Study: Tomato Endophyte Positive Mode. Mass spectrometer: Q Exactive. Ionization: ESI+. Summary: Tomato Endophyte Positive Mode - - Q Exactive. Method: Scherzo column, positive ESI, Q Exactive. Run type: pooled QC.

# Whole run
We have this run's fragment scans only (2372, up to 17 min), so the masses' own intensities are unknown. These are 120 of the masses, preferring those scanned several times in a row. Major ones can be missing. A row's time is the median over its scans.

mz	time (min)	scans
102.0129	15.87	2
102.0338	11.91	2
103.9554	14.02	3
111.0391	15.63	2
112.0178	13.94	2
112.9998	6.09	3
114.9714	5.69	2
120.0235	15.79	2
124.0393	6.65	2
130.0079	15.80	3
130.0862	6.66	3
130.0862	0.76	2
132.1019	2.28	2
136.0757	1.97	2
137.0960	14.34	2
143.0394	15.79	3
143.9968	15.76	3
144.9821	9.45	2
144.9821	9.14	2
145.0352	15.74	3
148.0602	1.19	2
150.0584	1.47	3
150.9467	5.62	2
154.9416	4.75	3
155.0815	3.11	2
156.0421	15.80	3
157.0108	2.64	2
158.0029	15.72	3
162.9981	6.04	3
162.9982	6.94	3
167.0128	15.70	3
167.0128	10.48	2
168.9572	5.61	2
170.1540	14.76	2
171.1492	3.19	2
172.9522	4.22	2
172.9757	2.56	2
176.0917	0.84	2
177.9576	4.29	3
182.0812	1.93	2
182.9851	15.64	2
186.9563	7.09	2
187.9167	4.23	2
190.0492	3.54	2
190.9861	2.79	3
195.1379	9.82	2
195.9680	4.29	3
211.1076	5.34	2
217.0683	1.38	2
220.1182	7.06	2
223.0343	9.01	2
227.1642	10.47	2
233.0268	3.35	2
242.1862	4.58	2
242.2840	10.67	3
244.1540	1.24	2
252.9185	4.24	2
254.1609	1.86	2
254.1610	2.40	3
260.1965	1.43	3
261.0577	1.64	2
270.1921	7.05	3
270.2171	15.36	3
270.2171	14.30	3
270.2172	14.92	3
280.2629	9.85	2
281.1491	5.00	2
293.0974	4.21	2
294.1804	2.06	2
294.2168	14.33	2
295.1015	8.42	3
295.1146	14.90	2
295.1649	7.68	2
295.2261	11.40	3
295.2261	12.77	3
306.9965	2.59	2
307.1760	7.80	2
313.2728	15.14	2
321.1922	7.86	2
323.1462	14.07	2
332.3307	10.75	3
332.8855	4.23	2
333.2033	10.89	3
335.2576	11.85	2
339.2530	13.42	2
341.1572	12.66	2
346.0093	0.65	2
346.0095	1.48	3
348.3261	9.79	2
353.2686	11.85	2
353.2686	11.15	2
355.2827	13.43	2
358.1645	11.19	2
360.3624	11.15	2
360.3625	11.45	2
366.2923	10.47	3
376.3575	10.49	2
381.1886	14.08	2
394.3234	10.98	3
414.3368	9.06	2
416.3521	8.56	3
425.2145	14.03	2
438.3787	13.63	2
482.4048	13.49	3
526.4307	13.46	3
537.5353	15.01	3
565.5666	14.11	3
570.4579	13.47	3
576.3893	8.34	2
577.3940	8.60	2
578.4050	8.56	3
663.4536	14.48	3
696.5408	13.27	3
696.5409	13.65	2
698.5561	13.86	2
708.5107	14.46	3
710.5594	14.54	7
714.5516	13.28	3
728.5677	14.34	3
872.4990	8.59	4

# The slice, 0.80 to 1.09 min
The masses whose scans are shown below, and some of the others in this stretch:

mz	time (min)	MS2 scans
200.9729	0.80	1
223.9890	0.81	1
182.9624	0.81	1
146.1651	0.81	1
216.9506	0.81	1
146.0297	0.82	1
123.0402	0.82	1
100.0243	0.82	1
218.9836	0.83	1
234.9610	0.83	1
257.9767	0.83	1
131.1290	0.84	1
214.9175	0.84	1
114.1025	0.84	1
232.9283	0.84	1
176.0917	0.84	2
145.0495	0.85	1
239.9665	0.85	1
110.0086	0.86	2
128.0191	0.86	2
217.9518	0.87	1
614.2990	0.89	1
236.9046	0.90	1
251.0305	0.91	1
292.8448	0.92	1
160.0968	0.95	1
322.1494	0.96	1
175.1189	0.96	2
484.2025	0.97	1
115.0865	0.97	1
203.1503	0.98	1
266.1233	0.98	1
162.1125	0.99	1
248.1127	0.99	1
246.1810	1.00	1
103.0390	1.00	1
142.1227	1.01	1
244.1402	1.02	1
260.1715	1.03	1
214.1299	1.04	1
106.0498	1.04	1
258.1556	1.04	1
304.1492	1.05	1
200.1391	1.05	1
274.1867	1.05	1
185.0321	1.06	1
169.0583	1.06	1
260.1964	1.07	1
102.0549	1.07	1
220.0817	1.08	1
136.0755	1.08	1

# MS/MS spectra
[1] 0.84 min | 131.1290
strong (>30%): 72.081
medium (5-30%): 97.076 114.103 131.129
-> [M+H]+ of C5H14N4: Agmatine, N=C(N)NCCCCN. (p = 0.93). Likely class: Organonitrogen compounds.
Annotated peaks:
- 72.081 C4H10N+ (*CCCCN)
- 114.103 C5H12N3+ loss of NH3
- 131.129 precursor
Candidates for C5H14N4 [M+H]+, with the chance of each:
- 0.93 Agmatine, N=C(N)NCCCCN
- 0.07 none of these

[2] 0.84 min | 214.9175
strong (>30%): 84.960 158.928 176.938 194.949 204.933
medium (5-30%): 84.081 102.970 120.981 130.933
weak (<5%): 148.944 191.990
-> Reads as inorganic or metal-containing ion. (p = 0.80)

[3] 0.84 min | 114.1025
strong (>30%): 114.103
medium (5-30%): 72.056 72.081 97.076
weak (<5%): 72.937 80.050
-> Comes out with scan 1, and the two masses fit one molecule, C5H14N4, as [M+H]+ there and [M+H-NH3]+ here. The ion is then C5H12N3+.
Annotated peaks:
- 72.081 C4H10N+ loss of CH2N2
- 97.076 C5H9N2+ loss of NH3
- 114.103 precursor

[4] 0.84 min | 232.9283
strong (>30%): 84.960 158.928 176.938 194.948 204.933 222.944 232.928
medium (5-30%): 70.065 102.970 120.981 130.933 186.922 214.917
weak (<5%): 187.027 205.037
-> Reads as inorganic or metal-containing ion. (p = 0.80)

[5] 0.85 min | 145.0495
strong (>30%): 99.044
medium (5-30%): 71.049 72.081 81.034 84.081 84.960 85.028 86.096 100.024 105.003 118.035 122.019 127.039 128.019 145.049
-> The ion is C6H9O4+. A better scan would help confirm this. (p = 0.98).
Annotated peaks:
- 71.049 C4H7O+ loss of C2H2O3
- 81.034 C5H5O+ loss of CH2O2 + H2O
- 85.028 C4H5O2+ loss of C2H4O2
- 99.044 C5H7O2+ loss of CH2O2
- 127.039 C6H7O3+ loss of H2O
- 145.049 precursor

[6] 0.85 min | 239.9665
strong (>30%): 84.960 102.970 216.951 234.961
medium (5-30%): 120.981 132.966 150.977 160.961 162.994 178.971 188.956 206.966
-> Reads as inorganic or metal-containing ion. (p = 0.80)

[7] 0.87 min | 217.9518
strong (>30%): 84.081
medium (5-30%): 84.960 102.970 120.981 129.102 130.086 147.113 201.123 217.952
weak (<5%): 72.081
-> Reads as inorganic or metal-containing ion. A better scan would help confirm this. (p = 0.78)

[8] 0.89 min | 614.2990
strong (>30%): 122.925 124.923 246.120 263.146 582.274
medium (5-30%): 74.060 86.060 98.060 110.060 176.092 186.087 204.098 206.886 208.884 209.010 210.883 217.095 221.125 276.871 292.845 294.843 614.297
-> Precursor loses CH4O to 582.274. Fragments with one fitting formula: 86.060 C4H8NO+, 74.060 C3H8NO+.

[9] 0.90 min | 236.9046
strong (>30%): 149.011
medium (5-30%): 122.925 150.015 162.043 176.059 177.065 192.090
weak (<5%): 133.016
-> Reads as inorganic or metal-containing ion. A better scan would help confirm this. (p = 0.78)

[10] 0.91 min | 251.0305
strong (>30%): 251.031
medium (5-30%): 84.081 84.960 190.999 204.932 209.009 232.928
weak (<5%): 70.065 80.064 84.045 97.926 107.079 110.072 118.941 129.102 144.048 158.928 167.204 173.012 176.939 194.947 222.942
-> Not annotated.

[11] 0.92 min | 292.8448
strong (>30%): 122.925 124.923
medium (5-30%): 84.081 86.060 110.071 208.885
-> Reads as inorganic or metal-containing ion. (p = 0.80)

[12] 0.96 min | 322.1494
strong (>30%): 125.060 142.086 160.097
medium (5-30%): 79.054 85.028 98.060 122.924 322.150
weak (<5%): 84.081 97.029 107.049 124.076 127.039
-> The ion is C13H24NO8+. (p = 0.99).
Annotated peaks:
- 79.054 C6H7+
- 84.081 C5H10N+
- 85.028 C4H5O2+
- 97.029 C5H5O2+
- 98.060 C5H8NO+
- 107.049 C7H7O+
- 124.076 C7H10NO+
- 125.060 C7H9O2+
- 127.039 C6H7O3+
- 142.086 C7H12NO2+
- 160.097 C7H14NO3+
- 322.150 precursor

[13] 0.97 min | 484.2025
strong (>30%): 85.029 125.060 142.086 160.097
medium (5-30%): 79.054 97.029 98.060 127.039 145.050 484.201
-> The ion is C19H34NO13+. (p = 1.00).
Annotated peaks:
- 79.054 C6H7+
- 85.029 C4H5O2+
- 97.029 C5H5O2+
- 98.060 C5H8NO+
- 125.060 C7H9O2+
- 127.039 C6H7O3+
- 142.086 C7H12NO2+
- 145.050 C6H9O4+
- 160.097 C7H14NO3+
- 484.201 precursor

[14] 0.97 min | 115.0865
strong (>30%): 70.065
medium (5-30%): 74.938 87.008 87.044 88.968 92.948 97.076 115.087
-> The ion is C5H11N2O+. A better scan would help confirm this. (p = 0.98).
Annotated peaks:
- 70.065 C4H8N+ loss of CH3NO
- 97.076 C5H9N2+ loss of H2O
- 115.087 precursor
Candidates, with the chance of each:
- 0.42 3-aminopiperidin-2-one, NC1CCCNC1=O as [M+H]+
- 0.16 Ornithine, NCCCC(N)C(=O)O as [M+H-H2O]+
- 0.42 none of these

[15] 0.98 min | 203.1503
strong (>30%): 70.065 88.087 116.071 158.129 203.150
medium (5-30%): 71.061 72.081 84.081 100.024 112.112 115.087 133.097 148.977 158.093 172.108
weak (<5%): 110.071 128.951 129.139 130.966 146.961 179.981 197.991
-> [M+H]+ of C8H18N4O2; best candidate, uncertain: Symmetric dimethylarginine, CN=C(NC)NCCCC(N)C(=O)O. (p = 0.51). Likely class: Carboxylic acids and derivatives.
Annotated peaks:
- 70.065 C4H8N+
- 71.061 C3H7N2+
- 72.081 C4H10N+
- 84.081 C5H10N+
- 88.087 C3H10N3+
- 110.071 C5H8N3+
- 112.112 C7H14N+ loss of CH5N3O2
- 115.087 C5H11N2O+ loss of C3H8N2O
- 116.071 C5H10NO2+ loss of C3H9N3
- 129.139 C7H17N2+ loss of CH2N2O2
- 133.097 C5H13N2O2+ loss of C3H6N2
- 158.093 C6H12N3O2+ loss of C2H7N
- 158.129 C7H16N3O+ loss of CH3NO
- 172.108 C7H14N3O2+ loss of CH5N
- 203.150 precursor
Candidates for C8H18N4O2 [M+H]+, with the chance of each:
- 0.51 Symmetric dimethylarginine, CN=C(NC)NCCCC(N)C(=O)O
- 0.12 N,N-dimethylarginine, [H]N=C(NCCCC(N)C(=O)O)N(C)C
- 0.37 none of these

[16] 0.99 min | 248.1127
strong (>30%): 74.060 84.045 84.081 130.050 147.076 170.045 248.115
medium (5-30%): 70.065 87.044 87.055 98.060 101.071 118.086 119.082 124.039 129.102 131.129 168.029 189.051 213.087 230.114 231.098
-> Best ion formula, uncertain: C10H18NO6+. (p = 0.53).
Annotated peaks:
- 70.065 C4H8N+
- 74.060 C3H8NO+
- 84.045 C4H6NO+
- 84.081 C5H10N+
- 87.044 C4H7O2+
- 98.060 C5H8NO+
- 118.086 C5H12NO2+
- 124.039 C6H6NO2+
- 130.050 C5H8NO3+
- 168.029 C7H6NO4+
- 170.045 C7H8NO4+
- 248.115 precursor

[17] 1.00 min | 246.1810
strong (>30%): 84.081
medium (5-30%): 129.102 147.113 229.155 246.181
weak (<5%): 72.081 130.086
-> Ion C11H24N3O3+, likely [M+H]+ of C11H23N3O3; structure open. (p = 1.00). Likely class: Carboxylic acids and derivatives.
Annotated peaks:
- 72.081 C4H10N+
- 84.081 C5H10N+
- 129.102 C6H13N2O+
- 130.086 C6H12NO2+
- 147.113 C6H15N2O2+ loss of C5H9NO
- 229.155 C11H21N2O3+ loss of NH3
- 246.181 precursor

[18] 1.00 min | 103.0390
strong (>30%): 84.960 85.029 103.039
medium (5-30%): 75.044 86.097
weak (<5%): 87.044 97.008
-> Precursor loses H2O to 85.029, CO to 75.044. Fragments with one fitting formula: 87.044 C4H7O2+, 85.029 C4H5O2+, 75.044 C3H7O2+.

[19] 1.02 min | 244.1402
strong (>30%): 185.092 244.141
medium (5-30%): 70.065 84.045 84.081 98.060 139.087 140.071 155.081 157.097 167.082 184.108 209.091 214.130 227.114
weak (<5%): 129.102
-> Ion C9H18N5O3+, likely [M+H]+ of C9H17N5O3; structure open. (p = 0.96). Likely class: Carboxylic acids and derivatives.
Annotated peaks:
- 70.065 C4H8N+
- 84.045 C4H6NO+
- 84.081 C5H10N+
- 98.060 C5H8NO+
- 129.102 C6H13N2O+
- 139.087 C7H11N2O+
- 140.071 C7H10NO2+
- 155.081 C7H11N2O2+ loss of C2H7N3O
- 157.097 C7H13N2O2+ loss of C2H5N3O
- 167.082 C8H11N2O2+ loss of CH7N3O
- 184.108 C8H14N3O2+ loss of CH4N2O
- 185.092 C8H13N2O3+ loss of CH5N3
- 214.130 C8H16N5O2+ loss of CH2O
- 227.114 C9H15N4O3+ loss of NH3
- 244.141 precursor

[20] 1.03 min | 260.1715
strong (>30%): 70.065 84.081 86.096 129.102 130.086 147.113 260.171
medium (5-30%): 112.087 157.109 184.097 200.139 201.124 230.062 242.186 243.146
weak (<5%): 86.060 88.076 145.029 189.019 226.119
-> Ion C10H22N5O3+, likely [M+H]+ of C10H21N5O3; structure open. (p = 0.74). Likely class: Carboxylic acids and derivatives.
Annotated peaks:
- 70.065 C4H8N+
- 84.081 C5H10N+
- 86.060 C4H8NO+
- 86.096 C5H12N+
- 88.076 C4H10NO+
- 112.087 C5H10N3+
- 129.102 C6H13N2O+
- 130.086 C6H12NO2+
- 147.113 C6H15N2O2+
- 157.109 C6H13N4O+
- 200.139 C9H18N3O2+ loss of CH4N2O
- 201.124 C9H17N2O3+ loss of CH5N3
- 243.146 C10H19N4O3+ loss of NH3
- 260.171 precursor

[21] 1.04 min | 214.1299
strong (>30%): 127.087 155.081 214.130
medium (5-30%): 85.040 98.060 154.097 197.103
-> The ion is C8H16N5O2+. (p = 1.00). Likely class: Carboxylic acids and derivatives.
Annotated peaks:
- 85.040 C3H5N2O+
- 98.060 C5H8NO+
- 127.087 C6H11N2O+ loss of C2H5N3O
- 154.097 C7H12N3O+ loss of CH4N2O
- 155.081 C7H11N2O2+ loss of CH5N3
- 197.103 C8H13N4O2+ loss of NH3
- 214.130 precursor

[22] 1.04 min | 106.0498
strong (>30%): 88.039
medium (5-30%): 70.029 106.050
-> [M+H]+ of C3H7NO3, probably SERINE, NC(CO)C(=O)O. (p = 0.75). Likely class: Carboxylic acids and derivatives.
Annotated peaks:
- 70.029 C3H4NO+ loss of 2 H2O
- 88.039 C3H6NO2+ loss of H2O
- 106.050 precursor
Candidates for C3H7NO3 [M+H]+, with the chance of each:
- 0.75 SERINE, NC(CO)C(=O)O
- 0.25 none of these

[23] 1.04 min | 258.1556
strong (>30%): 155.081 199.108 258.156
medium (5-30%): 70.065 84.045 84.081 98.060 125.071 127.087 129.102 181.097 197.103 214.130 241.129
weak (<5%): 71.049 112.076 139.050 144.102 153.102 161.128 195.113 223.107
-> Ion C10H20N5O3+, likely [M+H]+ of C10H19N5O3; structure open. (p = 0.83).
Annotated peaks:
- 70.065 C4H8N+
- 71.049 C4H7O+
- 84.045 C4H6NO+
- 84.081 C5H10N+
- 98.060 C5H8NO+
- 112.076 C6H10NO+
- 125.071 C6H9N2O+
- 127.087 C6H11N2O+
- 129.102 C6H13N2O+
- 139.050 C6H7N2O2+
- 144.102 C7H14NO2+
- 153.102 C8H13N2O+
- 155.081 C7H11N2O2+
- 161.128 C7H17N2O2+ loss of C3H3N3O
- 181.097 C9H13N2O2+ loss of CH7N3O
- 197.103 C8H13N4O2+ loss of C2H7NO
- 199.108 C9H15N2O3+ loss of CH5N3
- 214.130 C8H16N5O2+ loss of C2H4O
- 241.129 C10H17N4O3+ loss of NH3
- 258.156 precursor
Candidates for C10H19N5O3 [M+H]+, with the chance of each:
- 0.16 CC(O)C1NC(=O)C(CCCNC(=N)N)NC1=O (in silico)
- 0.84 none of these

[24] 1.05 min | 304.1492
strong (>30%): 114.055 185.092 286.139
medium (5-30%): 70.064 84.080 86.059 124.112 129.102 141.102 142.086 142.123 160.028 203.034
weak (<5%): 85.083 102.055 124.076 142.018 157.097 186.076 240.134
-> [M+H]+ of C12H21N3O6, probably Nicotianamine, NC(CCNC(CCN1CCC1C(=O)O)C(=O)O)C(=O)O. (p = 0.73). Likely class: Carboxylic acids and derivatives.
Annotated peaks:
- 70.064 C4H8N+
- 84.080 C5H10N+
- 86.059 C4H8NO+
- 102.055 C4H8NO2+
- 114.055 C5H8NO2+ (*CN1CCC1C(=O)O)
- 124.076 C7H10NO+
- 124.112 C8H14N+
- 129.102 C6H13N2O+
- 141.102 C7H13N2O+
- 142.086 C7H12NO2+
- 142.123 C8H16NO+
- 157.097 C7H13N2O2+
- 185.092 C8H13N2O3+
- 186.076 C8H12NO4+ (*C(CCN1CCC1C(=O)O)C(=O)O)
- 240.134 C11H18N3O3+ loss of CH2O2 + H2O
- 286.139 C12H20N3O5+ loss of H2O
Candidates for C12H21N3O6 [M+H]+, with the chance of each:
- 0.73 Nicotianamine, NC(CCNC(CCN1CCC1C(=O)O)C(=O)O)C(=O)O
- 0.27 none of these

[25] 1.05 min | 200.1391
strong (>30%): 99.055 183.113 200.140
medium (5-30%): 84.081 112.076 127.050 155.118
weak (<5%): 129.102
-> The ion is C9H18N3O2+. (p = 0.99). Likely class: Carboxylic acids and derivatives.
Annotated peaks:
- 84.081 C5H10N+
- 99.055 C4H7N2O+
- 112.076 C6H10NO+ loss of C3H8N2O
- 127.050 C5H7N2O2+ loss of C4H11N
- 129.102 C6H13N2O+ loss of C3H5NO
- 155.118 C8H15N2O+ loss of CH3NO
- 183.113 C9H15N2O2+ loss of NH3
- 200.140 precursor
Candidates for C9H17N3O2 [M+H]+, with the chance of each:
- 0.27 3-(4-aminobutyl)-6-methylpiperazine-2,5-dione, CC1NC(=O)C(CCCCN)NC1=O
- 0.73 none of these

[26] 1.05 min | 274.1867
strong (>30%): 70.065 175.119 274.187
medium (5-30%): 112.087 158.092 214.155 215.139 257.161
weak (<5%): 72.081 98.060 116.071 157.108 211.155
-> Ion C11H24N5O3+, likely [M+H]+ of C11H23N5O3; structure open. (p = 0.99). Likely class: Carboxylic acids and derivatives.
Annotated peaks:
- 70.065 C4H8N+
- 72.081 C4H10N+
- 98.060 C5H8NO+
- 112.087 C5H10N3+
- 116.071 C5H10NO2+
- 157.108 C6H13N4O+
- 158.092 C6H12N3O2+
- 175.119 C6H15N4O2+ loss of C5H9NO
- 211.155 C10H19N4O+ loss of CH5NO2
- 214.155 C10H20N3O2+ loss of CH4N2O
- 215.139 C10H19N2O3+ loss of CH5N3
- 257.161 C11H21N4O3+ loss of NH3
- 274.187 precursor
Candidates for C11H23N5O3 [M+H]+, with the chance of each:
- 0.20 Arg-Val, CC(C)C(NC(=O)C(N)CCCNC(=N)N)C(=O)O
- 0.80 none of these

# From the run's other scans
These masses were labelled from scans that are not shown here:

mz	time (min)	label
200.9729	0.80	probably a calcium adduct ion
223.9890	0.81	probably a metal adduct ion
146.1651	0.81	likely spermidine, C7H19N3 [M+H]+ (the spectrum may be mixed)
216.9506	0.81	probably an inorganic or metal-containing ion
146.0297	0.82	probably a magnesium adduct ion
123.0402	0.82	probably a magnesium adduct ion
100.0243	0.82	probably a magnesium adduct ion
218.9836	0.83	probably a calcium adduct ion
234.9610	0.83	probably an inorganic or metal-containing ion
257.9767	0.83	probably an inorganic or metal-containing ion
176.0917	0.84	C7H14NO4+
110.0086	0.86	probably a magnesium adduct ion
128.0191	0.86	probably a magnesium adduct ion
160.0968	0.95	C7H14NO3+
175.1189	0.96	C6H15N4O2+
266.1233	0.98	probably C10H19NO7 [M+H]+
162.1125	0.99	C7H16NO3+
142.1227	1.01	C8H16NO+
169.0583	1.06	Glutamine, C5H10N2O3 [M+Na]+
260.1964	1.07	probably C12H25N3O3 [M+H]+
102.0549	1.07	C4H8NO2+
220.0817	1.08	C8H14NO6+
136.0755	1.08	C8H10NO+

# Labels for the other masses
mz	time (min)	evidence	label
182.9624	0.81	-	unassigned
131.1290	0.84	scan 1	Agmatine, C5H14N4 [M+H]+
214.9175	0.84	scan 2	probably an inorganic or metal-containing ion
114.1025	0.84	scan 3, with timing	probably [M+H-NH3]+ of the molecule that gives 131.1290 (Agmatine)
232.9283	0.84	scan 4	probably an inorganic or metal-containing ion
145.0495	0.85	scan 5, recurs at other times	probably C6H9O4+ (perhaps background, or a peak's tail)
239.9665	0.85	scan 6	probably an inorganic or metal-containing ion
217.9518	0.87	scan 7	probably an inorganic or metal-containing ion
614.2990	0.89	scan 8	unassigned
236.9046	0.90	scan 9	probably an inorganic or metal-containing ion
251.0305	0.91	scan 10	unassigned
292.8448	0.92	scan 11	probably an inorganic or metal-containing ion
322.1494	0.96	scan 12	C13H24NO8+
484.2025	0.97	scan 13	C19H34NO13+
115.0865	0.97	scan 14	probably C5H11N2O+
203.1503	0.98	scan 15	tentatively Symmetric dimethylarginine, C8H18N4O2 [M+H]+
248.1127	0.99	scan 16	tentatively C10H18NO6+
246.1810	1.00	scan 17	probably C11H23N3O3 [M+H]+
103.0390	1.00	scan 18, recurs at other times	unassigned (perhaps background, or a peak's tail)
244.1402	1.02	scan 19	probably C9H17N5O3 [M+H]+
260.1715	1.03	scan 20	probably C10H21N5O3 [M+H]+
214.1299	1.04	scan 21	C8H16N5O2+
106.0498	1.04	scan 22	likely SERINE, C3H7NO3 [M+H]+
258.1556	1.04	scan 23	probably C10H19N5O3 [M+H]+
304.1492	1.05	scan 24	likely Nicotianamine, C12H21N3O6 [M+H]+
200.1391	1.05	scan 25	C9H18N3O2+
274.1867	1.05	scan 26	probably C11H23N5O3 [M+H]+
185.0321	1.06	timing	probably [M+K]+ of the molecule that gives 169.0583 (Glutamine)

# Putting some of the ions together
- At 0.84 min, 2 masses probably come from one molecule, Agmatine (C5H14N4): 131.1290 [M+H]+ and 114.1025 [M+H-NH3]+.
- At 1.06 min, 2 masses probably come from one molecule, Glutamine (C5H10N2O3): 169.0583 [M+Na]+ and 185.0321 [M+K]+.